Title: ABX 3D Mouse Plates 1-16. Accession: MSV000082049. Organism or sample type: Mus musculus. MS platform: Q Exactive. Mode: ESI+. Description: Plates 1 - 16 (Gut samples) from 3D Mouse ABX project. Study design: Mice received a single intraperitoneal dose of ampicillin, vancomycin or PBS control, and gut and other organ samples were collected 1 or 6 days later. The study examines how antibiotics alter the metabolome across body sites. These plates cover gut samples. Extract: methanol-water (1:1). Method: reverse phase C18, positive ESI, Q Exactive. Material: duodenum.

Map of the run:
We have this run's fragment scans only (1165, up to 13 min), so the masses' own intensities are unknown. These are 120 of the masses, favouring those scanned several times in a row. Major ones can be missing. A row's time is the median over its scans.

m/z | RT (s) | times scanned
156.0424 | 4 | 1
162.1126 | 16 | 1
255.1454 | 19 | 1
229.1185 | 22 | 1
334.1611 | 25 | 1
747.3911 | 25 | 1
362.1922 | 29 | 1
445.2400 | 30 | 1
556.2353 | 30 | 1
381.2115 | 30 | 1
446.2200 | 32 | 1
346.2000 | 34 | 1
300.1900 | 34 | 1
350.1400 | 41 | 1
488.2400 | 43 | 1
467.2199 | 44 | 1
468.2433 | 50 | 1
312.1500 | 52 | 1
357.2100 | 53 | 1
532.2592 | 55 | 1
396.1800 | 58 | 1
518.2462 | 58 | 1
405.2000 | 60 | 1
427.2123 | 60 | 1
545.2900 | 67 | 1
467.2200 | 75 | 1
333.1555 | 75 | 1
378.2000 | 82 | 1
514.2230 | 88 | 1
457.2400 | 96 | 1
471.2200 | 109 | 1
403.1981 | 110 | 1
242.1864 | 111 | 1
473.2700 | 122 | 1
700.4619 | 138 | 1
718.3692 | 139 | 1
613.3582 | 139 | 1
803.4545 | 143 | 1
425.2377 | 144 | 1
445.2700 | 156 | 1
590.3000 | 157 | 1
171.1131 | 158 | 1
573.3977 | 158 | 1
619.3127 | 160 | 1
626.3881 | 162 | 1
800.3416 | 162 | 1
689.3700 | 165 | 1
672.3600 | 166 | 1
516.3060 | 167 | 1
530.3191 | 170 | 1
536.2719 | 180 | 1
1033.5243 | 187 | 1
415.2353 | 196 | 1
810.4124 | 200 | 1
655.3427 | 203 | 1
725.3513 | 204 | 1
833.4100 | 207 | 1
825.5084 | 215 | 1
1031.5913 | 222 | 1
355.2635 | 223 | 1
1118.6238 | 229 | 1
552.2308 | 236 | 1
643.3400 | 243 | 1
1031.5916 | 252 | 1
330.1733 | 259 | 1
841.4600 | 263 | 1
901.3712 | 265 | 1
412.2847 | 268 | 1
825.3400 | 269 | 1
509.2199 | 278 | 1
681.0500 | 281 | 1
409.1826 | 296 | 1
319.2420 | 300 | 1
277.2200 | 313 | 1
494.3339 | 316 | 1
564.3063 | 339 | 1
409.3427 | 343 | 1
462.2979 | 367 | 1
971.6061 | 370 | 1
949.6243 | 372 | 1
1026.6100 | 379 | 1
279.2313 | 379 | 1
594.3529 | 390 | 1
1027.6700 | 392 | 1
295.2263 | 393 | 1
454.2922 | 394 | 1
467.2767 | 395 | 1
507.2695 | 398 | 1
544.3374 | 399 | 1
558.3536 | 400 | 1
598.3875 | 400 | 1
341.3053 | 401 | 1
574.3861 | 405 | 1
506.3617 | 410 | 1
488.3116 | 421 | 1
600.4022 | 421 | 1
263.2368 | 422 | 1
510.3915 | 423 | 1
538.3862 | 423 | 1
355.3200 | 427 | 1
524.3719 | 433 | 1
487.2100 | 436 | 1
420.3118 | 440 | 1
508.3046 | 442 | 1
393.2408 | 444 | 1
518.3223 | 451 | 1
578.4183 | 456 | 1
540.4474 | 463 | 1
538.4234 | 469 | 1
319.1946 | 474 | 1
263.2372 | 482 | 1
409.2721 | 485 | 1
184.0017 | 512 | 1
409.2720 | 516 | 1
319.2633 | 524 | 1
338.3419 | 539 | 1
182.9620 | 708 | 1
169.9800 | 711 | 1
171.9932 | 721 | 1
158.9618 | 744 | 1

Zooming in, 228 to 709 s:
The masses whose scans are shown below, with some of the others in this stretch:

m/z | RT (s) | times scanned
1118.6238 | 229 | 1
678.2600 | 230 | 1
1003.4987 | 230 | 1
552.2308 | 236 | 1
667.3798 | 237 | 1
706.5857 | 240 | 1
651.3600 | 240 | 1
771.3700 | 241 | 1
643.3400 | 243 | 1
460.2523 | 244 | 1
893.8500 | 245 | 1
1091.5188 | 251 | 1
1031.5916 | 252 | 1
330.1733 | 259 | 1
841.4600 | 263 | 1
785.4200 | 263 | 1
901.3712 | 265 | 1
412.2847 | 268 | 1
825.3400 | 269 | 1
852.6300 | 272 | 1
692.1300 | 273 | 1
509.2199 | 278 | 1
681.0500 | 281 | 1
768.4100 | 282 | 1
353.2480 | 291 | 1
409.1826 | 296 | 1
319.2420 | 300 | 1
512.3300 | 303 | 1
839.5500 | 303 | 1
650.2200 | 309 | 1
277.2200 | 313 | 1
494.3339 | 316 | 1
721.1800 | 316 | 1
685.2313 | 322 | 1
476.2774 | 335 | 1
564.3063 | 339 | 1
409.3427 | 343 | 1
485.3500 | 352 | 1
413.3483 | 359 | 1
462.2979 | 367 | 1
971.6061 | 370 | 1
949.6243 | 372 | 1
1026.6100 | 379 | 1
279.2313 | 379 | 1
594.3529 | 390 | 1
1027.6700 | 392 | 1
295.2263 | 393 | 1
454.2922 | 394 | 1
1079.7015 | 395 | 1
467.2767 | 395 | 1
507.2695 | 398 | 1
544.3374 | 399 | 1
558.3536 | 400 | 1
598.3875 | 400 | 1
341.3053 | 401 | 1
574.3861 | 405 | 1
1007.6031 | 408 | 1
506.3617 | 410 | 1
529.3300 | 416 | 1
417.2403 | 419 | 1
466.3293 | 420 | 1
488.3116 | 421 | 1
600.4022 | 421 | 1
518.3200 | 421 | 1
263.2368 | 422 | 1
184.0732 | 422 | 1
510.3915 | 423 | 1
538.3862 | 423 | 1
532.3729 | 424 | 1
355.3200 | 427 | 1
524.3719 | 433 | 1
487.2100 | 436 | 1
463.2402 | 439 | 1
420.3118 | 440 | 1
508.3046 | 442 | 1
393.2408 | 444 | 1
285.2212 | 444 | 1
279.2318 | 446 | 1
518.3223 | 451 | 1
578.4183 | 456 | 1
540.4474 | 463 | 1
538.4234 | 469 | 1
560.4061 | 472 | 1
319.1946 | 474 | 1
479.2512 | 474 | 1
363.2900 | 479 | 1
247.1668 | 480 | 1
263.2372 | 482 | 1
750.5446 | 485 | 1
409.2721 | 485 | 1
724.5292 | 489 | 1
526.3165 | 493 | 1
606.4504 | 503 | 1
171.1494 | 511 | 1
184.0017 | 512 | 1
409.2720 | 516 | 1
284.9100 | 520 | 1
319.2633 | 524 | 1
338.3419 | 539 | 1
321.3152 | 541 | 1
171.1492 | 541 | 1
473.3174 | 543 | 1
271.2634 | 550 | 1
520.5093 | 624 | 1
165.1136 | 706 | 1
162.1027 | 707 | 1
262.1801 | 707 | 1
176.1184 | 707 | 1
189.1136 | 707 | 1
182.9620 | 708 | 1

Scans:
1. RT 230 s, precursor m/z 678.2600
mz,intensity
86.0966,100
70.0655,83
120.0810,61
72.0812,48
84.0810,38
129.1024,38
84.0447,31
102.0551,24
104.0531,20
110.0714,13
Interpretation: Ion C32H41N5NaO8S+, likely [M+Na]+ of C32H41N5O8S; structure open. Likely class: Carboxylic acids and derivatives. Another ion of the same compound would help confirm this.
Fragment ions:
- 120.0810 C8H10N+
- 110.0714 C5H8N3+
- 104.0531 C4H10NS+
- 102.0551 C4H8NO2+
- 86.0966 C5H12N+
- 84.0810 C5H10N+
- 84.0447 C4H6NO+
- 72.0812 C4H10N+
- 70.0655 C4H8N+

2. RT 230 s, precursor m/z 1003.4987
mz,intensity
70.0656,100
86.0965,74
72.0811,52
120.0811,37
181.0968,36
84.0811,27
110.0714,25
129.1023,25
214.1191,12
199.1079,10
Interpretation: Small ions: 120.0811 C8H10N+, 110.0714 C5H8N3+, 86.0965 C5H12N+, 84.0811 C5H10N+, 72.0811 C4H10N+, 70.0656 C4H8N+. Commonly read as 120.0811 (phenylalanine immonium), 110.0714 (histidine immonium), 86.0965 (leucine or isoleucine immonium), though other structures fit. No formula scored well. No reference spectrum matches.

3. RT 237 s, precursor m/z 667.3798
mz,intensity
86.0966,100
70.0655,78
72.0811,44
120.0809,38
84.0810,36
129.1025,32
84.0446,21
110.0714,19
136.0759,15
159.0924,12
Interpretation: Ion C33H52N6NaO7+, likely [M+Na]+ of C33H52N6O7; structure open. Another ion of the same compound would help confirm this.
Fragment ions:
- 159.0924 C10H11N2+
- 136.0759 C8H10NO+
- 120.0809 C8H10N+
- 110.0714 C5H8N3+
- 86.0966 C5H12N+
- 84.0810 C5H10N+
- 84.0446 C4H6NO+
- 72.0811 C4H10N+
- 70.0655 C4H8N+

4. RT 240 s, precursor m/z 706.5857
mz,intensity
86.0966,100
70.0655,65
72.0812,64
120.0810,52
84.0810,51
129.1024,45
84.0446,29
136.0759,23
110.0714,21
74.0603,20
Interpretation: Small ions: 136.0759 C8H10NO+, 120.0810 C8H10N+, 110.0714 C5H8N3+, 86.0966 C5H12N+, 84.0810 C5H10N+, 84.0446 C4H6NO+, 74.0603 C3H8NO+, 72.0812 C4H10N+, 70.0655 C4H8N+. Commonly read as 136.0759 (tyrosine immonium), 120.0810 (phenylalanine immonium), 110.0714 (histidine immonium), though other structures fit. Candidate ion formulas, none certain: C38H81N3O6P+ 0.12. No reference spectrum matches.

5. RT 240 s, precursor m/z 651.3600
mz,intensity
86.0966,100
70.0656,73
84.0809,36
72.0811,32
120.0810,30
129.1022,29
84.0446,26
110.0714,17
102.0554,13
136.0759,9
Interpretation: Small ions: 136.0759 C8H10NO+, 120.0810 C8H10N+, 110.0714 C5H8N3+, 102.0554 C4H8NO2+, 86.0966 C5H12N+, 84.0809 C5H10N+, 84.0446 C4H6NO+, 72.0811 C4H10N+, 70.0656 C4H8N+. Commonly read as 120.0810 (phenylalanine immonium), 110.0714 (histidine immonium), 86.0966 (leucine or isoleucine immonium), though other structures fit. No formula scored well. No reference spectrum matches.

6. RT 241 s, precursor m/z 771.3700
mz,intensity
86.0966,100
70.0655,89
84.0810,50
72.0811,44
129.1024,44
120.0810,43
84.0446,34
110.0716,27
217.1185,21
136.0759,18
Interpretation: Small ions: 136.0759 C8H10NO+, 120.0810 C8H10N+, 110.0716 C5H8N3+, 86.0966 C5H12N+, 84.0810 C5H10N+, 84.0446 C4H6NO+, 72.0811 C4H10N+, 70.0655 C4H8N+. Commonly read as 136.0759 (tyrosine immonium), 120.0810 (phenylalanine immonium), 110.0716 (histidine immonium), though other structures fit. No formula scored well. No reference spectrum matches.

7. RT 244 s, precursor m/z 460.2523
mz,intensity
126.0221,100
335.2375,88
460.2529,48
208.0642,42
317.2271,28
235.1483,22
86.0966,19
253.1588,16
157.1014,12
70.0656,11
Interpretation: Ion formula probably C26H38NO4S+.
Fragment ions:
- 460.2529 precursor
- 335.2375 C24H31O+
- 317.2271 C24H29+
- 253.1588 C18H21O+
- 235.1483 C18H19+
- 208.0642 C7H14NO4S+
- 157.1014 C12H13+
- 126.0221 C2H8NO3S+
- 86.0966 C5H12N+
- 70.0656 C4H8N+

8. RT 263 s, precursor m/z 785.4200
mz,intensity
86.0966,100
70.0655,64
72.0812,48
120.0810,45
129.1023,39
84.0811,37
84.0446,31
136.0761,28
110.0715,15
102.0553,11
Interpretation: Small ions: 136.0761 C8H10NO+, 120.0810 C8H10N+, 110.0715 C5H8N3+, 102.0553 C4H8NO2+, 86.0966 C5H12N+, 84.0811 C5H10N+, 84.0446 C4H6NO+, 72.0812 C4H10N+, 70.0655 C4H8N+. Commonly read as 136.0761 (tyrosine immonium), 120.0810 (phenylalanine immonium), 110.0715 (histidine immonium), though other structures fit. No formula scored well. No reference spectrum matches.

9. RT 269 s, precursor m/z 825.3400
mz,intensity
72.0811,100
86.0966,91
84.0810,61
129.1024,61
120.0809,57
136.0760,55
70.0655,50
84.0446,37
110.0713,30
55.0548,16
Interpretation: Small ions: 136.0760 C8H10NO+, 120.0809 C8H10N+, 110.0713 C5H8N3+, 86.0966 C5H12N+, 84.0810 C5H10N+, 84.0446 C4H6NO+, 72.0811 C4H10N+, 70.0655 C4H8N+, 55.0548 C4H7+. Commonly read as 136.0760 (tyrosine immonium), 120.0809 (phenylalanine immonium), 110.0713 (histidine immonium), though other structures fit. No formula scored well. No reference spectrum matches.

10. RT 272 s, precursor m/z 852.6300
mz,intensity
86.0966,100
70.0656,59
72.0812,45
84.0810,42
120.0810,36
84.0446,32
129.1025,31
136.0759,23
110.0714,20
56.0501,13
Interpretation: Small ions: 136.0759 C8H10NO+, 120.0810 C8H10N+, 110.0714 C5H8N3+, 86.0966 C5H12N+, 84.0810 C5H10N+, 84.0446 C4H6NO+, 72.0812 C4H10N+, 70.0656 C4H8N+, 56.0501 C3H6N+. Commonly read as 136.0759 (tyrosine immonium), 120.0810 (phenylalanine immonium), 110.0714 (histidine immonium), though other structures fit. No formula scored well. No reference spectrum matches.

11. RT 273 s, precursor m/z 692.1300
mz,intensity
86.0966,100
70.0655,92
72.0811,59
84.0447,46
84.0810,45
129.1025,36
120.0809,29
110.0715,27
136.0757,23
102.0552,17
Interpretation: Formula only (level 4): ion C18H34N3O23S+; adduct uncertain.
Fragment ions:
- 136.0757 C8H10NO+
- 120.0809 C8H10N+
- 110.0715 C5H8N3+
- 102.0552 C4H8NO2+
- 86.0966 C5H12N+
- 84.0810 C5H10N+
- 84.0447 C4H6NO+
- 72.0811 C4H10N+
- 70.0655 C4H8N+

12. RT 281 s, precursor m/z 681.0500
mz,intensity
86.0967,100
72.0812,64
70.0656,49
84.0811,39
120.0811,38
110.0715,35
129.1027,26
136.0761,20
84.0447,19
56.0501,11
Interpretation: Small ions: 136.0761 C8H10NO+, 120.0811 C8H10N+, 110.0715 C5H8N3+, 86.0967 C5H12N+, 84.0811 C5H10N+, 84.0447 C4H6NO+, 72.0812 C4H10N+, 70.0656 C4H8N+, 56.0501 C3H6N+. Commonly read as 136.0761 (tyrosine immonium), 120.0811 (phenylalanine immonium), 110.0715 (histidine immonium), though other structures fit. No formula scored well. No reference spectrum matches.

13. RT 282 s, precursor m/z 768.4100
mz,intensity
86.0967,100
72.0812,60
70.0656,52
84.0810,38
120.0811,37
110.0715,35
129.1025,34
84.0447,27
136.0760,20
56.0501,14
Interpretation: Small ions: 136.0760 C8H10NO+, 120.0811 C8H10N+, 110.0715 C5H8N3+, 86.0967 C5H12N+, 84.0810 C5H10N+, 84.0447 C4H6NO+, 72.0812 C4H10N+, 70.0656 C4H8N+, 56.0501 C3H6N+. Commonly read as 136.0760 (tyrosine immonium), 120.0811 (phenylalanine immonium), 110.0715 (histidine immonium), though other structures fit. No formula scored well. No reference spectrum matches.

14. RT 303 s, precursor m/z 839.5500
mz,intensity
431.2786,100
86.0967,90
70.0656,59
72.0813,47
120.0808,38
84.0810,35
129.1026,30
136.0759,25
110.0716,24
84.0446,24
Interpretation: Small ions: 136.0759 C8H10NO+, 120.0808 C8H10N+, 110.0716 C5H8N3+, 86.0967 C5H12N+, 84.0810 C5H10N+, 84.0446 C4H6NO+, 72.0813 C4H10N+, 70.0656 C4H8N+. Commonly read as 136.0759 (tyrosine immonium), 120.0808 (phenylalanine immonium), 110.0716 (histidine immonium), though other structures fit. No formula scored well. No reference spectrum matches.

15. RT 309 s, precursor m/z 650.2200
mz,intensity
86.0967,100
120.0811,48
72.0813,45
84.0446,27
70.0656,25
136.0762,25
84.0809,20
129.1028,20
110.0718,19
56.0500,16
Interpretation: Small ions: 136.0762 C8H10NO+, 120.0811 C8H10N+, 86.0967 C5H12N+, 84.0809 C5H10N+, 84.0446 C4H6NO+, 72.0813 C4H10N+, 70.0656 C4H8N+, 56.0500 C3H6N+. Commonly read as 136.0762 (tyrosine immonium), 120.0811 (phenylalanine immonium), 86.0967 (leucine or isoleucine immonium), though other structures fit. Candidate ion formulas, none certain: C29H36N3O14+ 0.20. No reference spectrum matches.

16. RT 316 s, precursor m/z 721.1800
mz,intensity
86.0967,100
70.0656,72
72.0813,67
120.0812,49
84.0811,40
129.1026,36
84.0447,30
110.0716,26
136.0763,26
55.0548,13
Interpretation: Small ions: 136.0763 C8H10NO+, 120.0812 C8H10N+, 110.0716 C5H8N3+, 86.0967 C5H12N+, 84.0811 C5H10N+, 84.0447 C4H6NO+, 72.0813 C4H10N+, 70.0656 C4H8N+, 55.0548 C4H7+. Commonly read as 136.0763 (tyrosine immonium), 120.0812 (phenylalanine immonium), 110.0716 (histidine immonium), though other structures fit. No formula scored well. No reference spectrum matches.

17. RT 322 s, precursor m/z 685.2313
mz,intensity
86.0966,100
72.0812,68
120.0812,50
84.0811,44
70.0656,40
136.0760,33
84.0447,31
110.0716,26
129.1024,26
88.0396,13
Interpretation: Small ions: 136.0760 C8H10NO+, 120.0812 C8H10N+, 110.0716 C5H8N3+, 88.0396 C3H6NO2+, 86.0966 C5H12N+, 84.0811 C5H10N+, 84.0447 C4H6NO+, 72.0812 C4H10N+, 70.0656 C4H8N+. Commonly read as 136.0760 (tyrosine immonium), 120.0812 (phenylalanine immonium), 110.0716 (histidine immonium), though other structures fit. Candidate ion formulas, none certain: C27H37N6O15+ 0.17. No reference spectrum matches.

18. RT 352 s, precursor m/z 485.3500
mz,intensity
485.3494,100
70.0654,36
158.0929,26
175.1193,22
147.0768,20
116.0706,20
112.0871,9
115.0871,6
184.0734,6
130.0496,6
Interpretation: Ion formula probably C28H45N4O3+. Likely class: Carboxylic acids and derivatives.
Fragment ions:
- 485.3494 precursor
- 175.1193 C6H15N4O2+
- 158.0929 C6H12N3O2+
- 147.0768 C5H11N2O3+
- 130.0496 C5H8NO3+
- 116.0706 C5H10NO2+
- 115.0871 C5H11N2O+
- 112.0871 C5H10N3+
- 70.0654 C4H8N+

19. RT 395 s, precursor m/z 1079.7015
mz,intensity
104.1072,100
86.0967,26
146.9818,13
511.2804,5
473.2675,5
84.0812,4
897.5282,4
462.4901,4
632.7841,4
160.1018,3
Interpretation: Small ions: 104.1072 C5H14NO+, 86.0967 C5H12N+. Commonly read as 104.1072 (choline), 86.0967 (leucine or isoleucine immonium), though other structures fit. No formula scored well. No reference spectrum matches.

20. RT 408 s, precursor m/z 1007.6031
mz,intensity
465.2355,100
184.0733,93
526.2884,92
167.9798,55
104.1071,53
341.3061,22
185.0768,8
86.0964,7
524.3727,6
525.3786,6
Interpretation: Small ions: 104.1071 C5H14NO+, 86.0964 C5H12N+. Commonly read as 104.1071 (choline), though other structures fit. No formula scored well. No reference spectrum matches.

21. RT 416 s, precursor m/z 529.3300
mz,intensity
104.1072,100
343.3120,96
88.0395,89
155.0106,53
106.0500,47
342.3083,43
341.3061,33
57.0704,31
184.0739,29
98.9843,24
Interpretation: Small ions: 106.0500 C3H8NO3+, 104.1072 C5H14NO+, 88.0395 C3H6NO2+, 57.0704 C4H9+. Commonly read as 104.1072 (choline), though other structures fit. No formula scored well. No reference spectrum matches.

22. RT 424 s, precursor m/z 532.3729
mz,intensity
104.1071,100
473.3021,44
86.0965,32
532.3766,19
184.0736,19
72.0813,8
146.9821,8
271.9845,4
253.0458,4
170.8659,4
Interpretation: [M+Na]+ of C26H56NO6P. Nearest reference: LPC O-18:0; the fit is partial. The spectrum gives chain length, not branching or attachment site. (ether lysophosphatidylcholine).
Fragment ions:
- 532.3766 precursor
- 473.3021 C23H47NaO6P+ (loss of C3H9N)
- 146.9821 C2H5NaO4P+
- 104.1071 C5H14NO+
- 86.0965 C5H12N+

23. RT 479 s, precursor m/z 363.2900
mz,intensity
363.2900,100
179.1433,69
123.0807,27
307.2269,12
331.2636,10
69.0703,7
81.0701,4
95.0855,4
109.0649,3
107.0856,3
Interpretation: The ion is C23H39O3+. Likely class: Fatty Acyls.
Fragment ions:
- 363.2900 precursor
- 331.2636 C22H35O2+ (loss of CH4O)
- 307.2269 C19H31O3+ (loss of C4H8)
- 179.1433 C12H19O+
- 123.0807 C8H11O+
- 109.0649 C7H9O+
- 107.0856 C8H11+
- 95.0855 C7H11+
- 81.0701 C6H9+
- 69.0703 C5H9+

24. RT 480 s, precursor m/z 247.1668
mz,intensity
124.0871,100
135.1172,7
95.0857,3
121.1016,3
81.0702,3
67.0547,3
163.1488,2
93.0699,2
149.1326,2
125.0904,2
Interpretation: The ion is C12H19N6+.
Fragment ions:
- 124.0871 C6H10N3+

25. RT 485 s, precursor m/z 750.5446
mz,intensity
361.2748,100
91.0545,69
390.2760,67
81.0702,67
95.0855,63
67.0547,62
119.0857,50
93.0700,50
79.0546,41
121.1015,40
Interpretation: C43H76NO7P, [M+H]+: PE O-38:6 or an isomer (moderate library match). (ether phosphatidylethanolamine).
Fragment ions:
- 390.2760 C20H41NO4P+
- 361.2748 C23H37O3+
- 121.1015 C9H13+
- 119.0857 C9H11+
- 95.0855 C7H11+
- 93.0700 C7H9+
- 91.0545 C7H7+
- 81.0702 C6H9+
- 79.0546 C6H7+
- 67.0547 C5H7+

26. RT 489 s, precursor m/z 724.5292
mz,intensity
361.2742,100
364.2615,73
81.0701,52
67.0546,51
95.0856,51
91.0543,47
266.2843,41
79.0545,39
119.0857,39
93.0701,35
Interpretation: The ion is C41H75NO7P+. Likely class: Glycerophospholipids.
Fragment ions:
- 364.2615 C18H39NO4P+
- 361.2742 C23H37O3+
- 266.2843 C18H36N+
- 119.0857 C9H11+
- 95.0856 C7H11+
- 93.0701 C7H9+
- 91.0543 C7H7+
- 81.0701 C6H9+
- 79.0545 C6H7+
- 67.0546 C5H7+

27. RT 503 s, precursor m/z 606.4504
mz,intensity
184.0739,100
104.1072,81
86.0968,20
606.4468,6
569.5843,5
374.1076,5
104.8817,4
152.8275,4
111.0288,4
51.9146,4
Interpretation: Lipid: LPC 24:1 (C32H64NO7P, [M+H]+). Double-bond position and branching are not determined.
Fragment ions:
- 606.4468 precursor
- 184.0739 C5H15NO4P+
- 104.1072 C5H14NO+
- 86.0968 C5H12N+

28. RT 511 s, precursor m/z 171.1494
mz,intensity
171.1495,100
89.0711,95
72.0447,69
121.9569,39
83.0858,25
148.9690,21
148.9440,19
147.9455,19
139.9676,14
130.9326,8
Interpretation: Ion C9H19N2O+, likely [M+H]+ of C9H18N2O; structure open.
Fragment ions:
- 171.1495 precursor
- 89.0711 C3H9N2O+ (loss of C6H10)
- 83.0858 C6H11+ (loss of C3H8N2O)
- 72.0447 C3H6NO+ (loss of C6H13N)
Possible structures for C9H18N2O [M+H]+ (probability):
- 3-Cyclohexyl-1,1-dimethylurea, CN(C)C(=O)NC1CCCCC1 (0.22)
- not listed (0.78)

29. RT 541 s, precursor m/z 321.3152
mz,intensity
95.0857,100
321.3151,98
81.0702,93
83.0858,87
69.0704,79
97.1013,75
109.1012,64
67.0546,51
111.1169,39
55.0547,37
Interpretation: The ion is C22H41O+. Likely class: Fatty Acyls.
Fragment ions:
- 321.3151 precursor
- 111.1169 C8H15+
- 109.1012 C8H13+
- 97.1013 C7H13+
- 95.0857 C7H11+
- 83.0858 C6H11+
- 81.0702 C6H9+
- 69.0704 C5H9+
- 67.0546 C5H7+
- 55.0547 C4H7+

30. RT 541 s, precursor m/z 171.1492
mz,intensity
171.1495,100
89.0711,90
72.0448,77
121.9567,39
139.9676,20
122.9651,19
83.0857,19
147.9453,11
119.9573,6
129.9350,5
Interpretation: Ion C9H19N2O+, likely [M+H]+ of C9H18N2O; structure open.
Fragment ions:
- 171.1495 precursor
- 89.0711 C3H9N2O+ (loss of C6H10)
- 83.0857 C6H11+ (loss of C3H8N2O)
- 72.0448 C3H6NO+ (loss of C6H13N)
Possible structures for C9H18N2O [M+H]+ (probability):
- 3-Cyclohexyl-1,1-dimethylurea, CN(C)C(=O)NC1CCCCC1 (0.49)
- not listed (0.51)

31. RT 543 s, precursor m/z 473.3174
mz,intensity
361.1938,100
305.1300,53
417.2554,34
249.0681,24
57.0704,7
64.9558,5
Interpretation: Ion C29H46O3P+, likely [M+H]+ of C29H45O3P; structure open.
Fragment ions:
- 417.2554 C25H38O3P+ (loss of C4H8)
- 361.1938 C21H30O3P+
- 305.1300 C17H22O3P+
- 249.0681 C13H14O3P+
- 57.0704 C4H9+
Possible structures for C29H45O3P [M+H]+ (probability):
- CC(C)(C)c1ccc(OP(C)(=O)Oc2ccc(C(C)(C)C)cc2C(C)(C)C)c(C(C)(C)C)c1 (0.25)
- bis(2,4-ditert-butylphenyl) methyl phosphite, COP(Oc1ccc(C(C)(C)C)cc1C(C)(C)C)Oc1ccc(C(C)(C)C)cc1C(C)(C)C (0.14)
- Cc1cc(C(C)(C)C)c(OP(O)Oc2ccc(C(C)(C)C)cc2C(C)(C)C)c(C(C)(C)C)c1 (0.11)
- not listed (0.50)

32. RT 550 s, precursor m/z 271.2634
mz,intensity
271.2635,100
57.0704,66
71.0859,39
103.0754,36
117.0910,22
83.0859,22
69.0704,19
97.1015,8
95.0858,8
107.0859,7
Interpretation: Ion C17H35O2+, likely [M+H]+ of C17H34O2; structure open. Likely class: Fatty Acyls.
Fragment ions:
- 271.2635 precursor
- 117.0910 C6H13O2+
- 107.0859 C8H11+
- 103.0754 C5H11O2+
- 97.1015 C7H13+
- 95.0858 C7H11+
- 83.0859 C6H11+
- 71.0859 C5H11+
- 69.0704 C5H9+
- 57.0704 C4H9+
Possible structures for C17H34O2 [M+H]+ (probability):
- Methyl hexadecanoate, CCCCCCCCCCCCCCCC(=O)OC (0.37)
- not listed (0.63)

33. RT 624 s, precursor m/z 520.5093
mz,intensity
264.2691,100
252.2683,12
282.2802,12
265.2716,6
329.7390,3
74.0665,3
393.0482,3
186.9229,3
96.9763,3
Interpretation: Lipid: Cer 18:1;O2/16:0 (C34H67NO3, [M+H-H2O]+). Double-bond positions are not determined.
Fragment ions:
- 282.2802 C18H36NO+
- 264.2691 C18H34N+
- 252.2683 C17H34N+

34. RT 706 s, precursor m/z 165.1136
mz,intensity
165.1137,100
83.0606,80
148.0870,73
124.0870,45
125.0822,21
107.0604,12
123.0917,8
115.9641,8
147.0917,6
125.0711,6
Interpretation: The ion is C8H13N4+.
Fragment ions:
- 165.1137 precursor
- 148.0870 C8H10N3+ (loss of NH3)
- 125.0822 C5H9N4+ (loss of C3H4)
- 124.0870 C6H10N3+ (loss of C2H3N)
- 123.0917 C7H11N2+ (loss of CH2N2)
- 107.0604 C6H7N2+ (loss of C2H6N2)
- 83.0606 C4H7N2+ (loss of C4H6N2)

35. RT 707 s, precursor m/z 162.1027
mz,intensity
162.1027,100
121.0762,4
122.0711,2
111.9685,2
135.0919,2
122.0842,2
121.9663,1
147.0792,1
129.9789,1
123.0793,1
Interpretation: The ion is C9H12N3+.
Fragment ions:
- 162.1027 precursor
- 147.0792 C8H9N3+•
- 135.0919 C8H11N2+ (loss of HCN)
- 123.0793 C6H9N3+•
- 122.0842 C7H10N2+•
- 122.0711 C6H8N3+ (loss of C3H4)
- 121.0762 C7H9N2+ (loss of C2H3N)

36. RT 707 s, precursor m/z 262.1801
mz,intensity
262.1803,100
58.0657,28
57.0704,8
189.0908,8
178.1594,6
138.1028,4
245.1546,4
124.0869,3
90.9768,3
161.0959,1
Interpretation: The ion is C16H24NO2+.
Fragment ions:
- 262.1803 precursor
- 245.1546 C16H21O2+ (loss of NH3)
- 189.0908 C12H13O2+ (loss of C4H11N)
- 178.1594 C12H20N+ (loss of C4H4O2)
- 161.0959 C11H13O+
- 58.0657 C3H8N+
- 57.0704 C4H9+

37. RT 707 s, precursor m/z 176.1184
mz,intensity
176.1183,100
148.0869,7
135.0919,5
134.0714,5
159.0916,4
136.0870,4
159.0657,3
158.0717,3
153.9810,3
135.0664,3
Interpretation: The ion is C10H14N3+.
Fragment ions:
- 176.1183 precursor
- 159.0916 C10H11N2+ (loss of NH3)
- 148.0869 C8H10N3+ (loss of C2H4)
- 136.0870 C7H10N3+ (loss of C3H4)
- 135.0919 C8H11N2+ (loss of C2H3N)
- 134.0714 C7H8N3+ (loss of C3H6)

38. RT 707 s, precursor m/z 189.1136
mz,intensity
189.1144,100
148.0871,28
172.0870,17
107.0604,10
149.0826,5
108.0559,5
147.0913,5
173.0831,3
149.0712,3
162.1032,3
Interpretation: The ion is C10H13N4+.
Fragment ions:
- 189.1144 precursor
- 173.0831 C9H9N4+ (loss of CH4)
- 172.0870 C10H10N3+ (loss of NH3)
- 162.1032 C9H12N3+ (loss of HCN)
- 149.0826 C7H9N4+ (loss of C3H4)
- 148.0871 C8H10N3+ (loss of C2H3N)
- 147.0913 C9H11N2+ (loss of CH2N2)
- 108.0559 C5H6N3+ (loss of C5H7N)
- 107.0604 C6H7N2+ (loss of C4H6N2)

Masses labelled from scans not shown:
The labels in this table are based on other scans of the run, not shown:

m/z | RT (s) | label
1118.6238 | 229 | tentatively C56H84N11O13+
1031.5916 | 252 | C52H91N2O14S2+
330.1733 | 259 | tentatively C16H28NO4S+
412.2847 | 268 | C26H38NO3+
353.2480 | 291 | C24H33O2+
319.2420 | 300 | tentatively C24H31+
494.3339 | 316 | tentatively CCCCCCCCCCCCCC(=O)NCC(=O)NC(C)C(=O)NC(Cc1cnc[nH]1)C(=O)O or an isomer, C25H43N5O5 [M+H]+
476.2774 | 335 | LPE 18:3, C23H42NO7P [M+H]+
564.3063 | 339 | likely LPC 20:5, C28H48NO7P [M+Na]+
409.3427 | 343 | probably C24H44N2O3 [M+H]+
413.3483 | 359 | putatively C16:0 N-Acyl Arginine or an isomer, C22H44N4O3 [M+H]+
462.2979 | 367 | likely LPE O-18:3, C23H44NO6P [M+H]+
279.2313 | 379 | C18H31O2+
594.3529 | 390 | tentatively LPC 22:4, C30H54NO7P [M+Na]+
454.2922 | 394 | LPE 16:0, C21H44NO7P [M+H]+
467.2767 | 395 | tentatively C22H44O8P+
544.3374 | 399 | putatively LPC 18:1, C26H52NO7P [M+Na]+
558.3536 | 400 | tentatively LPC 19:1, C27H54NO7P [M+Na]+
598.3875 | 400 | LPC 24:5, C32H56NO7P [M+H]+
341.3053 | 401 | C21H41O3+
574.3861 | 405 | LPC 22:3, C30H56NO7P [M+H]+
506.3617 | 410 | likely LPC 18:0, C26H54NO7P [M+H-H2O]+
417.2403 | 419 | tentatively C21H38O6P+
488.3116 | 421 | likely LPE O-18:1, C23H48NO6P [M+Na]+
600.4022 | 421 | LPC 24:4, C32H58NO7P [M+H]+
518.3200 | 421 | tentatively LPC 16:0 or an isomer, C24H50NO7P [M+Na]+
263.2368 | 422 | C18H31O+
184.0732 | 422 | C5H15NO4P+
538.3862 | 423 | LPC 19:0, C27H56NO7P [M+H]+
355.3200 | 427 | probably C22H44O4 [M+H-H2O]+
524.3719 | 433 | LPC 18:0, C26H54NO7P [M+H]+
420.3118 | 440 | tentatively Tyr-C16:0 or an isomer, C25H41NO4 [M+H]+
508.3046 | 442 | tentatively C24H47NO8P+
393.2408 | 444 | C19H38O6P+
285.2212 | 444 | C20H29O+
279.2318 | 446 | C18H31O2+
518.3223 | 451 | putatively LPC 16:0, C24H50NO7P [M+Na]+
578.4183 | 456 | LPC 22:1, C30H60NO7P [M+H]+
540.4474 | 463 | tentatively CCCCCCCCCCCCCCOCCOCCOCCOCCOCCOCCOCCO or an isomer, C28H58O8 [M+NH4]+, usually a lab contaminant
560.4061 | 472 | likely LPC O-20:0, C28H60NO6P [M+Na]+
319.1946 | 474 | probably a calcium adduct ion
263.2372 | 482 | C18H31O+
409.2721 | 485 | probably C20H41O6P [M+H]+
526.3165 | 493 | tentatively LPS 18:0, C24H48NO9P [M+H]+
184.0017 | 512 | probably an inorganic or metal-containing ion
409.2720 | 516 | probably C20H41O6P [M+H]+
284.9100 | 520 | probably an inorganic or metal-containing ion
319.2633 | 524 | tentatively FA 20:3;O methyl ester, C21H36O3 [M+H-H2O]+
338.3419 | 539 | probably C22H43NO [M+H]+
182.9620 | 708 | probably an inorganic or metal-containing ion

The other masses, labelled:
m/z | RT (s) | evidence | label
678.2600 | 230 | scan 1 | probably C32H41N5O8S [M+Na]+
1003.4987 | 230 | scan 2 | unknown
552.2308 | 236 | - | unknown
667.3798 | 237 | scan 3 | probably C33H52N6O7 [M+Na]+
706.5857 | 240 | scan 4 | unknown
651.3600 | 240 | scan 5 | unknown
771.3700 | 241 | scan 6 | unknown
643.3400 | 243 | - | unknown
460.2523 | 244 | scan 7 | tentatively C26H38NO4S+
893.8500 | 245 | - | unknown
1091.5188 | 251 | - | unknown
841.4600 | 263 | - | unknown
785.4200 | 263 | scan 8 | unknown
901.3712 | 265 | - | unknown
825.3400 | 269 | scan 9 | unknown
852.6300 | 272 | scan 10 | unknown
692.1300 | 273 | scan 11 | C18H34N3O23S+
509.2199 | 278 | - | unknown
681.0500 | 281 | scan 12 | unknown
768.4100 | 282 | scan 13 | unknown
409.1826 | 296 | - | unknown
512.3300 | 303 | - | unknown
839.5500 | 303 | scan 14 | unknown
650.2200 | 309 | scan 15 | unknown
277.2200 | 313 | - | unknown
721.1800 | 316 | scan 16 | unknown
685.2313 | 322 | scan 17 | unknown
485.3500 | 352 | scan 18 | tentatively C28H45N4O3+
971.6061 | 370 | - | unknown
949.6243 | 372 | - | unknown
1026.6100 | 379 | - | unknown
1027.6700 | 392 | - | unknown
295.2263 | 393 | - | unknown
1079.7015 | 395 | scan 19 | unknown
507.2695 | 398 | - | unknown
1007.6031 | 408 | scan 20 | unknown
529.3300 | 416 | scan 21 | unknown
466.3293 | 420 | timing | probably [M+H]+ of the molecule that gives 488.3116 (likely LPE O-18:1)
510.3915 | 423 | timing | probably [M+H]+ of the molecule that gives 532.3729 (tentatively LPC O-18:0 or an isomer)
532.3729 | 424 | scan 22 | tentatively LPC O-18:0 or an isomer, C26H56NO6P [M+Na]+
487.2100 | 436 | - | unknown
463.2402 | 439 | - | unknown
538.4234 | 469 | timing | probably [M+H]+ of the molecule that gives 560.4061 (likely LPC O-20:0)
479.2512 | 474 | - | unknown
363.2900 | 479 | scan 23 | C23H39O3+
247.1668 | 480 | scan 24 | C12H19N6+
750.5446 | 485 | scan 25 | tentatively PE O-38:6 or an isomer, C43H76NO7P [M+H]+
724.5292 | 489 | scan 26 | C41H75NO7P+
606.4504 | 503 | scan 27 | LPC 24:1, C32H64NO7P [M+H]+
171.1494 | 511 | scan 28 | probably C9H18N2O [M+H]+
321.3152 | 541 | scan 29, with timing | probably [M+H-NH3]+ of the molecule that gives 338.3419 (C22H43NO)
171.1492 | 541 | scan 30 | probably C9H18N2O [M+H]+
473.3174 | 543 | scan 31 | probably C29H45O3P [M+H]+
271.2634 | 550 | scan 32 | probably C17H34O2 [M+H]+
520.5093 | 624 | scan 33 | Cer 18:1;O2/16:0, C34H67NO3 [M+H-H2O]+
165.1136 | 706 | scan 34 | C8H13N4+
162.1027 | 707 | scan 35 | C9H12N3+
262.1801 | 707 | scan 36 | C16H24NO2+
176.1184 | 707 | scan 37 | C10H14N3+
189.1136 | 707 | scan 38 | C10H13N4+

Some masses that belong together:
- At 421 s, 2 masses probably come from one molecule, likely LPE O-18:1 (C23H48NO6P): 488.3116 [M+Na]+ and 466.3293 [M+H]+.
- At 424 s, 2 masses probably come from one molecule, tentatively LPC O-18:0 or an isomer (C26H56NO6P): 532.3729 [M+Na]+ and 510.3915 [M+H]+.
- At 472 s, 2 masses probably come from one molecule, likely LPC O-20:0 (C28H60NO6P): 560.4061 [M+Na]+ and 538.4234 [M+H]+.
- At 539 s, 2 masses probably come from one molecule, C22H43NO: 338.3419 [M+H]+ and 321.3152 [M+H-NH3]+.